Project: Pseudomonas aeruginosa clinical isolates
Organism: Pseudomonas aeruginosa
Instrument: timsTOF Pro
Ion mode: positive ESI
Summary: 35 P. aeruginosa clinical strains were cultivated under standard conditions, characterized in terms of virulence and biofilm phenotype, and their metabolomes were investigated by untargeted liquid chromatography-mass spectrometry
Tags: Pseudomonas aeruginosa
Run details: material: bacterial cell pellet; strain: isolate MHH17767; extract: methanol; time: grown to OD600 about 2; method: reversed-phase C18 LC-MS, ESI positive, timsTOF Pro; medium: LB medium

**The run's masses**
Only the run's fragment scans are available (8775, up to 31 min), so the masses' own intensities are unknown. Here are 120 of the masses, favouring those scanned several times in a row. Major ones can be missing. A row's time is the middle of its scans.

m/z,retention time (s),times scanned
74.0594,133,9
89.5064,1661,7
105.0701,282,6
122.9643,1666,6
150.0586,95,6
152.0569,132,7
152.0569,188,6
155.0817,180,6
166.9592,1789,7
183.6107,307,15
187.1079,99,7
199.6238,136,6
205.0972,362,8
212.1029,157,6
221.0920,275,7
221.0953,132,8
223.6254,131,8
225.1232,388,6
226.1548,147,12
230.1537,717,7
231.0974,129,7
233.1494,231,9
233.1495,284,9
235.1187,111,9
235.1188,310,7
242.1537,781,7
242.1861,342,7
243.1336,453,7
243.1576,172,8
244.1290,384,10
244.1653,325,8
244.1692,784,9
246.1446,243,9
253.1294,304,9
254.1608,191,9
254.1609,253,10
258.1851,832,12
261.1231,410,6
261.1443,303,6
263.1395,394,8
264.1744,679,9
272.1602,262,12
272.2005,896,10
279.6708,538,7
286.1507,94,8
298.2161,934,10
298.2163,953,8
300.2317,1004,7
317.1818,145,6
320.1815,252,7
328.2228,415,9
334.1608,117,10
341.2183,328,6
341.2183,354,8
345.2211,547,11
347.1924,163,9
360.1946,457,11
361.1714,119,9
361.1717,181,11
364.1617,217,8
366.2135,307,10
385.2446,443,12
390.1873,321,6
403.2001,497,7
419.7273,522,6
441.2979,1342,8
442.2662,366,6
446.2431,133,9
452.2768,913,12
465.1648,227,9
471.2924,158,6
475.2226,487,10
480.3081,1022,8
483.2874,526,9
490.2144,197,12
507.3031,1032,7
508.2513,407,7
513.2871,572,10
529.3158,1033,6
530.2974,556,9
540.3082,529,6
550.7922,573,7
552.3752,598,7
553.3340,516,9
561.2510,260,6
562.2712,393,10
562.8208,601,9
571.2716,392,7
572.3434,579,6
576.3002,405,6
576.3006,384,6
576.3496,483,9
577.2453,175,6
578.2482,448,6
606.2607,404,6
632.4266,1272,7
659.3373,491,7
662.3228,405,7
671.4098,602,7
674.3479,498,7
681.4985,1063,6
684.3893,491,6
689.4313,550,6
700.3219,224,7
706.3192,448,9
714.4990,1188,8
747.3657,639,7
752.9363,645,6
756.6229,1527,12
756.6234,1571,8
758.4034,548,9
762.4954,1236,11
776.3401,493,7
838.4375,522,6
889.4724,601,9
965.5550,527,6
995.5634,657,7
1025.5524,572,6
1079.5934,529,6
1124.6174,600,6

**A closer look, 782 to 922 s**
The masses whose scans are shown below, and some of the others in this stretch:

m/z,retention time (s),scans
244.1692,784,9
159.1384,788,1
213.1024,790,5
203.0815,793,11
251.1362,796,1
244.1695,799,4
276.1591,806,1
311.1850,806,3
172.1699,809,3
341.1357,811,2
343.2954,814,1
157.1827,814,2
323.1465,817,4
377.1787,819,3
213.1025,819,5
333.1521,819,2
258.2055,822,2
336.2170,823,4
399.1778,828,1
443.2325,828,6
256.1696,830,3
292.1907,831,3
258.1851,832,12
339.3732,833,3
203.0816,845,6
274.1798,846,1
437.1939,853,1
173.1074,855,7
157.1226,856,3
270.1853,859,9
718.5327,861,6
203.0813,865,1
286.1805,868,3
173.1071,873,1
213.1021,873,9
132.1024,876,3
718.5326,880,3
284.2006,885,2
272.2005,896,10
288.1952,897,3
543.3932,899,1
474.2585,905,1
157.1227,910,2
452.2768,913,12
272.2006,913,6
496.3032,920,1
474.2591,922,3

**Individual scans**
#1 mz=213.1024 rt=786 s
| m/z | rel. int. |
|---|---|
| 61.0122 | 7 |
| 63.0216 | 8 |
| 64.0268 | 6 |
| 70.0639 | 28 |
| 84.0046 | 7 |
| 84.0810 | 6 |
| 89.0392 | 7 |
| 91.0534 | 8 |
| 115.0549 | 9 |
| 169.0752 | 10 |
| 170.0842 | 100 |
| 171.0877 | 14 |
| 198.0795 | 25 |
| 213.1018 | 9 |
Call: Ion C13H13N2O+, likely [M+H]+ of C13H12N2O; structure open. Estimated probability 0.94.
Assigned peaks:
  m/z 89.0392 C7H5+
  m/z 91.0534 C7H7+
  m/z 115.0549 C9H7+ (C4H6N2O lost)
  m/z 169.0752 C11H9N2+ (C2H4O lost)
  m/z 170.0842 C11H10N2+•
  m/z 198.0795 C12H10N2O+•
  m/z 213.1018 C13H13N2O+ precursor
Structure candidates for C13H12N2O [M+H]+, most likely first:
  0.22 Harmine, COc1ccc2c(c1)[nH]c1c(C)nccc12
  0.12 7-methoxy-1-methyl-2H-pyrido[3,4-b]indole, COc1ccc2c3cc[nH]c(C)c-3nc2c1
  0.08 6-Methoxyharman, COc1ccc2[nH]c3c(C)nccc3c2c1
  0.58 not listed

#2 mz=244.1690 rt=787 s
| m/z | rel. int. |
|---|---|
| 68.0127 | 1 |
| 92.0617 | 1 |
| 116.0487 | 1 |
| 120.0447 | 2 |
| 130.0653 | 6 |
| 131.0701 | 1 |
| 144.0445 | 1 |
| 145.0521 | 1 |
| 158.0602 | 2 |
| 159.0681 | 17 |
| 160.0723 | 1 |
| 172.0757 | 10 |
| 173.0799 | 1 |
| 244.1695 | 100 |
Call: [M+H]+ of HHQ (C16H21NO); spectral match. CCCCCCCc1cc(=O)c2ccccc2[nH]1. Compound class: Quinolines and derivatives.
Assigned peaks:
  m/z 68.0127 C3H2NO+
  m/z 116.0487 C8H6N+
  m/z 120.0447 C7H6NO+
  m/z 130.0653 C9H8N+
  m/z 144.0445 C9H6NO+ (*c1cc(=O)c2ccccc2[nH]1)
  m/z 158.0602 C10H8NO+ (*Cc1cc(=O)c2ccccc2[nH]1)
  m/z 159.0681 C10H9NO+•
  m/z 172.0757 C11H10NO+ (*CCc1cc(=O)c2ccccc2[nH]1)
  m/z 244.1695 C16H22NO+ precursor

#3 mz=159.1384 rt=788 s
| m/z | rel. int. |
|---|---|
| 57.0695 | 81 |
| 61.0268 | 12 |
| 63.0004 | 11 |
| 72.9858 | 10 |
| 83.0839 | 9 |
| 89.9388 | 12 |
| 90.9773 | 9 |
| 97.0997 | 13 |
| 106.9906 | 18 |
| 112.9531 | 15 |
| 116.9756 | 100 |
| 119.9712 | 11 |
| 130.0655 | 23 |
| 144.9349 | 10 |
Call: Composition C9H19O2+; not identified further. This scan alone may not settle the call. Some main peaks are unassigned, so the spectrum may be mixed.

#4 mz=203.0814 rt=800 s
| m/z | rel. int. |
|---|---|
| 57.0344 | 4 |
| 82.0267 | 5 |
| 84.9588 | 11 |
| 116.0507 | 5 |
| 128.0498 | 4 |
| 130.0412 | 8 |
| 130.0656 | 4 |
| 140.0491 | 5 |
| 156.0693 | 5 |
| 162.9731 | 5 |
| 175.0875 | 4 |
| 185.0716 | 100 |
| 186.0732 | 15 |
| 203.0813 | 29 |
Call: Formula C11H10N2O2, ion [M+H]+. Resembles Vasicinone (O=c1c2ccccc2nc2n1CCC2O) but not peak for peak; possibly an isomer. Compound class: Organoheterocyclic compounds / Diazanaphthalenes.
Assigned peaks:
  m/z 128.0498 C9H6N+ (C2H5NO2 lost)
  m/z 130.0656 C9H8N+ (C2H3NO2 lost)
  m/z 140.0491 C10H6N+ (CH5NO2 lost)
  m/z 185.0716 C11H9N2O+ (H2O lost)
  m/z 203.0813 C11H11N2O2+ precursor

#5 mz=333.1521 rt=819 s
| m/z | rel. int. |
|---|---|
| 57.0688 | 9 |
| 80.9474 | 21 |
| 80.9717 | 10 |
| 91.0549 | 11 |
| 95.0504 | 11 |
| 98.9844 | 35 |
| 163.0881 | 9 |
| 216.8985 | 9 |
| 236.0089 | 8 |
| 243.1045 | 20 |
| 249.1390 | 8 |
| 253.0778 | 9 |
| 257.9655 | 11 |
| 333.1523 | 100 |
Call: By mass alone: 91.0549 C7H7+. Often a marker: 91.0549 (benzyl or tropylium); isomers are possible.

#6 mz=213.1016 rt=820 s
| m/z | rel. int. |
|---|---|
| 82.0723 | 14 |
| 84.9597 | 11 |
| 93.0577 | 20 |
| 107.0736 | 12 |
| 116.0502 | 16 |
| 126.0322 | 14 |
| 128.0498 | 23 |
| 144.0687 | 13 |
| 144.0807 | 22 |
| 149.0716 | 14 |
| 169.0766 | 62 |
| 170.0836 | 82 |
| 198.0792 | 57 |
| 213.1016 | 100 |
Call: Formula C13H12N2O, ion [M+H]+. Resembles Harmine (COc1ccc2c(c1)[nH]c1c(C)nccc12) but not peak for peak; possibly an isomer. Class: Harmala alkaloids.
Assigned peaks:
  m/z 93.0577 C6H7N+•
  m/z 128.0498 C9H6N+ (C4H7NO lost)
  m/z 144.0807 C10H10N+ (C3H3NO lost)
  m/z 169.0766 C11H9N2+ (C2H4O lost)
  m/z 170.0836 C11H10N2+•
  m/z 198.0792 C12H10N2O+•
  m/z 213.1016 C13H13N2O+ precursor

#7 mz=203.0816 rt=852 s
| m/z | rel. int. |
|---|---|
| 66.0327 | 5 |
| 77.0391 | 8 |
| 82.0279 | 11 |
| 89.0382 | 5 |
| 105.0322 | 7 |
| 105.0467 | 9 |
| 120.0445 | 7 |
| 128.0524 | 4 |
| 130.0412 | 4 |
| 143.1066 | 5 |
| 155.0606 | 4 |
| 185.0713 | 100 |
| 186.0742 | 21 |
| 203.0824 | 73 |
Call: [M+H]+ of C11H10N2O2, probably Vasicinone, O=c1c2ccccc2nc2n1CCC2O. Estimated probability 0.83. Class: Diazanaphthalenes. This scan alone may not settle the call.
Assigned peaks:
  m/z 77.0391 C6H5+ phenyl
  m/z 82.0279 C4H4NO+
  m/z 89.0382 C7H5+
  m/z 120.0445 C7H6NO+ (C4H5NO lost)
  m/z 155.0606 C10H7N2+ (CH4O2 lost)
  m/z 185.0713 C11H9N2O+ (H2O lost)
  m/z 203.0824 C11H11N2O2+ precursor
Structure candidates for C11H10N2O2 [M+H]+, most likely first:
  0.83 Vasicinone, O=c1c2ccccc2nc2n1CCC2O
  0.17 not listed

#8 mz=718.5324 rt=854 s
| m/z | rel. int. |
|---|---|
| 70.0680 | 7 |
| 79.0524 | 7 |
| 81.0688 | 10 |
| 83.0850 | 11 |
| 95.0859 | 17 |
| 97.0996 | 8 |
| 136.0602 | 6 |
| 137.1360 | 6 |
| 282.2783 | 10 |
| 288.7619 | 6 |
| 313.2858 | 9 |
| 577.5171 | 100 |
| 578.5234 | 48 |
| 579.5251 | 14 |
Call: Neutral losses: C2H8NO4P to 577.5171. By mass alone: 95.0859 C7H11+, 83.0850 C6H11+.

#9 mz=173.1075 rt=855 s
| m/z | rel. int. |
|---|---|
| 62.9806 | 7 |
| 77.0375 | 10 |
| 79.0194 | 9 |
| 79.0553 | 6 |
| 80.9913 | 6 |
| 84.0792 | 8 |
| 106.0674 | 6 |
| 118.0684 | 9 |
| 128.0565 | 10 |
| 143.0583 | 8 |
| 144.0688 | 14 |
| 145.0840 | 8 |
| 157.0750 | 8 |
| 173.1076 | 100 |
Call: Ion formula probably C11H13N2+.

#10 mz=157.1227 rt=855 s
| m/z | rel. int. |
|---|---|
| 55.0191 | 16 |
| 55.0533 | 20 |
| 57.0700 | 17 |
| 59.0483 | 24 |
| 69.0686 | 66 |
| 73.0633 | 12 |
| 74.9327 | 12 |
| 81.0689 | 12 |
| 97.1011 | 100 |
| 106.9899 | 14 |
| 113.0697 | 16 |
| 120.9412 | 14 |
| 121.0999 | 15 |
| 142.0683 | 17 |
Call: Composition C9H17O2+; not identified further.

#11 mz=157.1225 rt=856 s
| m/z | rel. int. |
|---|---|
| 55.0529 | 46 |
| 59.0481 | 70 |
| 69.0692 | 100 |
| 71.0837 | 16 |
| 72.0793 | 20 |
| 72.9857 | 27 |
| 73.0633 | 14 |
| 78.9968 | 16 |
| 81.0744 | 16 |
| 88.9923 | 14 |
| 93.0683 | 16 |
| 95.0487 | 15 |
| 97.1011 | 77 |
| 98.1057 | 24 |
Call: Composition C9H17O2+; not identified further.

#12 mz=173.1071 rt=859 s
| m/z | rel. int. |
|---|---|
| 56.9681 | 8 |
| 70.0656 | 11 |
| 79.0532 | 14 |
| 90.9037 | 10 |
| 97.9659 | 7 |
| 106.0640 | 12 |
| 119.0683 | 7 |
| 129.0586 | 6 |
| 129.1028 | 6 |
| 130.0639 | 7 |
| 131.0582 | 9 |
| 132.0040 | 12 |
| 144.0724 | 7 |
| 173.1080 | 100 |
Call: Ion formula probably C11H13N2+.

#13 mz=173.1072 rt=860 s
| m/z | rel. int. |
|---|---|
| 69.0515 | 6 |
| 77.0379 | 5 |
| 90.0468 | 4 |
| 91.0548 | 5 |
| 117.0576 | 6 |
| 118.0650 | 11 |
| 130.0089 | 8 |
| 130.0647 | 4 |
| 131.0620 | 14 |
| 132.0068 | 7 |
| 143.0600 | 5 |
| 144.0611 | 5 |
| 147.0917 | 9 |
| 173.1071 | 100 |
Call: Composition C11H13N2+; not identified further. Estimated probability 0.98.
Assigned peaks:
  m/z 77.0379 C6H5+ (C5H8N2 lost)
  m/z 90.0468 C7H6+•
  m/z 91.0548 C7H7+ (C4H6N2 lost)
  m/z 117.0576 C8H7N+•
  m/z 118.0650 C8H8N+ (C3H5N lost)
  m/z 130.0647 C9H8N+ (C2H5N lost)
  m/z 143.0600 C9H7N2+ (C2H6 lost)
  m/z 147.0917 C9H11N2+ (C2H2 lost)
  m/z 173.1071 C11H13N2+ precursor

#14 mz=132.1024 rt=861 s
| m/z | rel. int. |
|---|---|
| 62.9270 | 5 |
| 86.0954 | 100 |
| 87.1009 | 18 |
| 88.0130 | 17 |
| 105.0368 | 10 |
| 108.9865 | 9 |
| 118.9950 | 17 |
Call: Composition C6H14NO2+; not identified further. This scan alone may not settle the call.

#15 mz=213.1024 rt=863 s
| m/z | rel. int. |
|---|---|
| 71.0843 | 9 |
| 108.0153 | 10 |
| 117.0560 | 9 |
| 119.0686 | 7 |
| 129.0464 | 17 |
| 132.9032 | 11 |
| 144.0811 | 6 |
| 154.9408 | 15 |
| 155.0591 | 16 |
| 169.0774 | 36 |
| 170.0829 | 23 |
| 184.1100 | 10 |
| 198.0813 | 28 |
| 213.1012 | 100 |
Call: Ion C13H13N2O+, likely [M+H]+ of C13H12N2O; structure open.

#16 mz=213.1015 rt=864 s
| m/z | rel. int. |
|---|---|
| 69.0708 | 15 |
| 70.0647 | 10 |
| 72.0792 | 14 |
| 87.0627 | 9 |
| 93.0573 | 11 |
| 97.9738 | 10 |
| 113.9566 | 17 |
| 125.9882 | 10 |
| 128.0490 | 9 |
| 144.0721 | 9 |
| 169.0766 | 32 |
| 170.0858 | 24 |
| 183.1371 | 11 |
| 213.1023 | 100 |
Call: Tentatively Harmine, COc1ccc2c(c1)[nH]c1c(C)nccc12 or a related isomer (C13H12N2O, [M+H]+).

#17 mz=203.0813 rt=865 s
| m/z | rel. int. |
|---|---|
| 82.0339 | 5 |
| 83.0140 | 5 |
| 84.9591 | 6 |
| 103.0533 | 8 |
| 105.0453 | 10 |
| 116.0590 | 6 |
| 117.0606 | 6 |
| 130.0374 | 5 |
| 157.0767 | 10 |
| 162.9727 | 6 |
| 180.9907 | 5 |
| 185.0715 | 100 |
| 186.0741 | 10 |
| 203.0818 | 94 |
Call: [M+H]+ of C11H10N2O2, probably Vasicinone, O=c1c2ccccc2nc2n1CCC2O. Estimated probability 0.83. Class: Diazanaphthalenes. This scan alone may not settle the call.
Assigned peaks:
  m/z 105.0453 C6H5N2+ (C5H6O2 lost)
  m/z 157.0767 C10H9N2+ (CH2O2 lost)
  m/z 185.0715 C11H9N2O+ (H2O lost)
  m/z 203.0818 C11H11N2O2+ precursor
Structure candidates for C11H10N2O2 [M+H]+, most likely first:
  0.83 Vasicinone, O=c1c2ccccc2nc2n1CCC2O
  0.17 not listed

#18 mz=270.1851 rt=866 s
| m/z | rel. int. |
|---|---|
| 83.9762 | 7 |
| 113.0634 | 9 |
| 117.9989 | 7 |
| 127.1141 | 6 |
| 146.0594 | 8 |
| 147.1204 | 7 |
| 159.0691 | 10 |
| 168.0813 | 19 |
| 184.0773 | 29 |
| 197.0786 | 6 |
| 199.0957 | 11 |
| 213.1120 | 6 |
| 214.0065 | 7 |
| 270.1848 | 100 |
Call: Ion formula probably C18H24NO+.

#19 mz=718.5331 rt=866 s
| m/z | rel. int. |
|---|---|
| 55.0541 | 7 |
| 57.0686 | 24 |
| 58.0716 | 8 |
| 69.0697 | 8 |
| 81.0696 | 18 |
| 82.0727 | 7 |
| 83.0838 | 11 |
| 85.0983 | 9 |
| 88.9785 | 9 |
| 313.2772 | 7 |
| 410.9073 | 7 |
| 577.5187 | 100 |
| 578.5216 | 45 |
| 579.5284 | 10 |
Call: Ion formula probably C39H77NO8P+. This scan alone may not settle the call. Estimated probability 0.79.
Assigned peaks:
  m/z 55.0541 C4H7+
  m/z 69.0697 C5H9+
  m/z 81.0696 C6H9+
  m/z 577.5187 C37H69O4+

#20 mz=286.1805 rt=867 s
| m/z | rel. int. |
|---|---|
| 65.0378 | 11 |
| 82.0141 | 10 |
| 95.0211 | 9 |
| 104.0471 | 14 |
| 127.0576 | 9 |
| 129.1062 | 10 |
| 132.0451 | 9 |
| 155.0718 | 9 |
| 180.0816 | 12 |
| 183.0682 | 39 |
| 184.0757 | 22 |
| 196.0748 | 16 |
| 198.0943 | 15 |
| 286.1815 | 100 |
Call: Candidate ion formulas, none certain: C18H24NO2+ 0.38. By mass alone: 65.0378 C5H5+.

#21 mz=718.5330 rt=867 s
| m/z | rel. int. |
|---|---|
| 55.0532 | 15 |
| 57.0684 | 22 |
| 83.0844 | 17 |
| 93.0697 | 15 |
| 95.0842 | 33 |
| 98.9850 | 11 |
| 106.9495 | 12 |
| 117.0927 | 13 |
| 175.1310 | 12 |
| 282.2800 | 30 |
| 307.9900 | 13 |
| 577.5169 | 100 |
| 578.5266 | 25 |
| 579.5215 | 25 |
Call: A weak lead: PE 34:1, C39H76NO8P, [M+H]+. This scan alone may not settle the call. Estimated probability 0.59.
Assigned peaks:
  m/z 93.0697 C7H9+
  m/z 98.9850 H4O4P+
  m/z 282.2800 C18H36NO+
  m/z 577.5169 C37H69O4+
  m/z 578.5266 C33H73NO4P+

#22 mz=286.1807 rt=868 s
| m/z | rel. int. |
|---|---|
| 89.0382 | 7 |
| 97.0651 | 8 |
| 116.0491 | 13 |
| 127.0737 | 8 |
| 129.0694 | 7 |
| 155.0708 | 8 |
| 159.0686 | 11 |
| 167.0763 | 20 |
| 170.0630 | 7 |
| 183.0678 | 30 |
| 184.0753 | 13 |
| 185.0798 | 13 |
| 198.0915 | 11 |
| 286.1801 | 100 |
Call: By mass alone: 129.0694 C10H9+, 116.0491 C8H6N+, 97.0651 C6H9O+, 89.0382 C7H5+.

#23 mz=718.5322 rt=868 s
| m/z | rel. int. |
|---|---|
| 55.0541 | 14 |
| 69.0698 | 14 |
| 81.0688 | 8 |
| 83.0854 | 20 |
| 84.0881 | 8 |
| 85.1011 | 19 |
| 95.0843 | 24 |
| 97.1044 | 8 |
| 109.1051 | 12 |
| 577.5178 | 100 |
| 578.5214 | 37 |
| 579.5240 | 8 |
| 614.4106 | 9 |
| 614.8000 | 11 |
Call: By mass alone: 85.1011 C6H13+, 83.0854 C6H11+, 69.0698 C5H9+, 55.0541 C4H7+.

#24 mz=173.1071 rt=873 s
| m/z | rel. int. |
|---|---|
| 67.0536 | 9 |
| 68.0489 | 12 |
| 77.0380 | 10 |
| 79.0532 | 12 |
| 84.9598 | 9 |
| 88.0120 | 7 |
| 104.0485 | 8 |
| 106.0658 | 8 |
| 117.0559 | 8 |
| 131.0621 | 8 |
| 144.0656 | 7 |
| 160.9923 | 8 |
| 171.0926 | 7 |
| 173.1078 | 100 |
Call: Composition C11H13N2+; not identified further.

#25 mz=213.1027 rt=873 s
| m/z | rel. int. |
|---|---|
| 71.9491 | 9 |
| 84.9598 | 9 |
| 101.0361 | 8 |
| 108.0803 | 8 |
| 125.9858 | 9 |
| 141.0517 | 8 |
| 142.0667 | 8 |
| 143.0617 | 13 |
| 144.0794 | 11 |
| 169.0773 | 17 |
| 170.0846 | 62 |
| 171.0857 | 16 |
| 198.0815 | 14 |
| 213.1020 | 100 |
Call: Ion C13H13N2O+, likely [M+H]+ of C13H12N2O; structure open.

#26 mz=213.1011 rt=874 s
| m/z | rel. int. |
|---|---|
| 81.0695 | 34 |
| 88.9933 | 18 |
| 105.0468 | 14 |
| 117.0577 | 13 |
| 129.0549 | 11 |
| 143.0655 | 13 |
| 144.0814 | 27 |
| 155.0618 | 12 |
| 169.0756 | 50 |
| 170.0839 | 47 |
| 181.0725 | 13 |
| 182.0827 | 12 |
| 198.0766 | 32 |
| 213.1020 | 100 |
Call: Ion formula probably C13H13N2O+. Estimated probability 0.59.
Assigned peaks:
  m/z 81.0695 C6H9+
  m/z 117.0577 C8H7N+•
  m/z 144.0814 C10H10N+ (C3H3NO lost)
  m/z 169.0756 C11H9N2+ (C2H4O lost)
  m/z 170.0839 C11H10N2+•
  m/z 213.1020 C13H13N2O+ precursor
Structure candidates for C13H12N2O [M+H]+, most likely first:
  0.39 Harmine, COc1ccc2c(c1)[nH]c1c(C)nccc12
  0.03 6-Methoxyharman, COc1ccc2[nH]c3c(C)nccc3c2c1
  0.58 not listed

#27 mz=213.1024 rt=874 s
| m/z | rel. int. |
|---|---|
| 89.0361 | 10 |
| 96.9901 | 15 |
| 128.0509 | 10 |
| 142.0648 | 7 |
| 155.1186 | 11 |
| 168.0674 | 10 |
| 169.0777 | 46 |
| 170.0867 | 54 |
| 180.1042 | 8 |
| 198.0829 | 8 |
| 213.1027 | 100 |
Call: [M+H]+ of C13H12N2O; best candidate, uncertain: Harmine, COc1ccc2c(c1)[nH]c1c(C)nccc12. Some main peaks are unassigned, so the spectrum may be mixed.

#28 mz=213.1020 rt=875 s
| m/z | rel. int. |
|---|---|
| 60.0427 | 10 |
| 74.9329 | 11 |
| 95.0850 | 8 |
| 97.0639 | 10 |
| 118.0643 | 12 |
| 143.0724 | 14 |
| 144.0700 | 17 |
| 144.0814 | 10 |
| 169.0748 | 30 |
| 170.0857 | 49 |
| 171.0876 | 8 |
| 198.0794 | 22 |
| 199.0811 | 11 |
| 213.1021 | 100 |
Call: Ion C13H13N2O+, likely [M+H]+ of C13H12N2O; structure open.

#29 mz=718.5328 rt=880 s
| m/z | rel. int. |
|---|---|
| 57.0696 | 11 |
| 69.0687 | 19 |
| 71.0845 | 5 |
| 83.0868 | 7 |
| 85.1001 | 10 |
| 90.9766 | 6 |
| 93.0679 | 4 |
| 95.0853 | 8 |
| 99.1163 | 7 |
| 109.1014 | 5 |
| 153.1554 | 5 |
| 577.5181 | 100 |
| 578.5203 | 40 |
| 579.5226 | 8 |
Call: Ion formula probably C39H77NO8P+. This scan alone may not settle the call. Estimated probability 0.79.
Assigned peaks:
  m/z 57.0696 C4H9+
  m/z 95.0853 C7H11+
  m/z 99.1163 C7H15+
  m/z 109.1014 C8H13+
  m/z 577.5181 C37H69O4+

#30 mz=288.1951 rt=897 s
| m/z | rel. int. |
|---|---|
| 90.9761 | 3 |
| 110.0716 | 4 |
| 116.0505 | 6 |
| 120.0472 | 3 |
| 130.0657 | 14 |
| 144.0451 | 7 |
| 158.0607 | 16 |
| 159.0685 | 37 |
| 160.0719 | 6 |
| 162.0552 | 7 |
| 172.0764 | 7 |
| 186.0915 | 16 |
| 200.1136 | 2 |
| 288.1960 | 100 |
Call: Composition C18H26NO2+; not identified further. Estimated probability 1.00. Class: Quinolines and derivatives.
Assigned peaks:
  m/z 116.0505 C8H6N+
  m/z 130.0657 C9H8N+
  m/z 144.0451 C9H6NO+
  m/z 158.0607 C10H8NO+
  m/z 159.0685 C10H9NO+•
  m/z 162.0552 C9H8NO2+
  m/z 172.0764 C11H10NO+
  m/z 186.0915 C12H12NO+
  m/z 288.1960 C18H26NO2+ precursor

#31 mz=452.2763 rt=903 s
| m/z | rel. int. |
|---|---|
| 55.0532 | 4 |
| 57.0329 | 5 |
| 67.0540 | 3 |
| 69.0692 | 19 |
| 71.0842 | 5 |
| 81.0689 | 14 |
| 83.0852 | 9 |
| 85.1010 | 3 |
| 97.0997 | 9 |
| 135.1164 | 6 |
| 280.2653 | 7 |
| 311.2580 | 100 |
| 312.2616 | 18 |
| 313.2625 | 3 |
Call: Fragments are those of a lysophosphatidylethanolamine. Mass fits LPE 16:1, C21H42NO7P, as [M+H]+.
Assigned peaks:
  m/z 57.0329 C3H5O+
  m/z 69.0692 C5H9+
  m/z 83.0852 C6H11+
  m/z 135.1164 C10H15+
  m/z 280.2653 C18H34NO+
  m/z 311.2580 C19H35O3+

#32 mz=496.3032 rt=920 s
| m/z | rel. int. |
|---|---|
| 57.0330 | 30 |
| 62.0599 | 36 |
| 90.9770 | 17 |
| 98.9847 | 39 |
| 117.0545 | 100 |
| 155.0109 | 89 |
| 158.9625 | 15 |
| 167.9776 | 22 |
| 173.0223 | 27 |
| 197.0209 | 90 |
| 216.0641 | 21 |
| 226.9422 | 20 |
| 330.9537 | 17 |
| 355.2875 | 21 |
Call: Ion formula probably C23H47NO8P+. Estimated probability 0.83. Class: Glycerophospholipids.
Assigned peaks:
  m/z 57.0330 C3H5O+
  m/z 62.0599 C2H8NO+
  m/z 98.9847 H4O4P+
  m/z 117.0545 C5H9O3+
  m/z 155.0109 C3H8O5P+
  m/z 197.0209 C5H10O6P+
  m/z 216.0641 C5H15NO6P+

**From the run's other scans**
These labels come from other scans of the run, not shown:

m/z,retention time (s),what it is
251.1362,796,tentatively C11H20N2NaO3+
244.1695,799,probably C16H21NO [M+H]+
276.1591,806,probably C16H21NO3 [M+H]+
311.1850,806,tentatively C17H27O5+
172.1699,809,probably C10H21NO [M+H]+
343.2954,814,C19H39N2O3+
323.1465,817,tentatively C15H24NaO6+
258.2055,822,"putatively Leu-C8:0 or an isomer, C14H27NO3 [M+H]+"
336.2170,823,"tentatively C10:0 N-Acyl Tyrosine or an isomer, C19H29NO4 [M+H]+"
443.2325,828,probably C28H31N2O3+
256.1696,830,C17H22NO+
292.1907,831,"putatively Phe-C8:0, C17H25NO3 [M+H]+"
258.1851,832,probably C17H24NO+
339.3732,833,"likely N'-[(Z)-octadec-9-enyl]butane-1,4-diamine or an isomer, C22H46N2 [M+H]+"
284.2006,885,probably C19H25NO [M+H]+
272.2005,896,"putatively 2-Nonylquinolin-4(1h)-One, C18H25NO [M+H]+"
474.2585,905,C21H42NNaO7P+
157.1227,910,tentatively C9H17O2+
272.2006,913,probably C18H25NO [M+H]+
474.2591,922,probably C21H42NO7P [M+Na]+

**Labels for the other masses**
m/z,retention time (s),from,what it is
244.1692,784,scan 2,"putatively HHQ, C16H21NO [M+H]+"
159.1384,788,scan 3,probably C9H19O2+ (the spectrum may be mixed)
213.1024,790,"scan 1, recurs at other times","probably C13H12N2O [M+H]+ (perhaps background, or a peak's tail)"
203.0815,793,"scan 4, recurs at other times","tentatively Vasicinone or an isomer, C11H10N2O2 [M+H]+ (perhaps background, or a peak's tail)"
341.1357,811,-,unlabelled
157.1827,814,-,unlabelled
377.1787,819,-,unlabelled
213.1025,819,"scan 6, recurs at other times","tentatively Harmine or an isomer, C13H12N2O [M+H]+ (perhaps background, or a peak's tail)"
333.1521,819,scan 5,unlabelled
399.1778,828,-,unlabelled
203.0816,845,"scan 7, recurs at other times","likely Vasicinone, C11H10N2O2 [M+H]+ (perhaps background, or a peak's tail)"
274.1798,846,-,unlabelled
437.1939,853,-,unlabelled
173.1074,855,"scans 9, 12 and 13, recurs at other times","tentatively C11H13N2+ (perhaps background, or a peak's tail)"
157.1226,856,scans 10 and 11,probably C9H17O2+
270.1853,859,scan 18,tentatively C18H24NO+
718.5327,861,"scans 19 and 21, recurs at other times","tentatively PE 34:1, C39H76NO8P [M+H]+ (perhaps background, or a peak's tail)"
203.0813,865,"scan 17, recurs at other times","likely Vasicinone, C11H10N2O2 [M+H]+ (perhaps background, or a peak's tail)"
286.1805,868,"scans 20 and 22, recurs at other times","unlabelled (perhaps background, or a peak's tail)"
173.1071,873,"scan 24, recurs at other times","probably C11H13N2+ (perhaps background, or a peak's tail)"
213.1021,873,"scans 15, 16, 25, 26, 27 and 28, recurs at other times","tentatively Harmine or an isomer, C13H12N2O [M+H]+ (perhaps background, or a peak's tail)"
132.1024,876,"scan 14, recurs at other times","probably C6H14NO2+ (perhaps background, or a peak's tail)"
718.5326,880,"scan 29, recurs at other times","tentatively C39H77NO8P+ (perhaps background, or a peak's tail)"
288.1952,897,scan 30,C18H26NO2+
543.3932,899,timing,probably [2M+H]+ of the molecule that gives 272.2005 (putatively 2-Nonylquinolin-4(1h)-One)
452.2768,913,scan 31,"LPE 16:1, C21H42NO7P [M+H]+"
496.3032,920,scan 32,tentatively C23H47NO8P+

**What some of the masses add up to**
- At 896 s, 2 masses probably come from one molecule, putatively 2-Nonylquinolin-4(1h)-One (C18H25NO): 272.2005 [M+H]+ and 543.3932 [2M+H]+.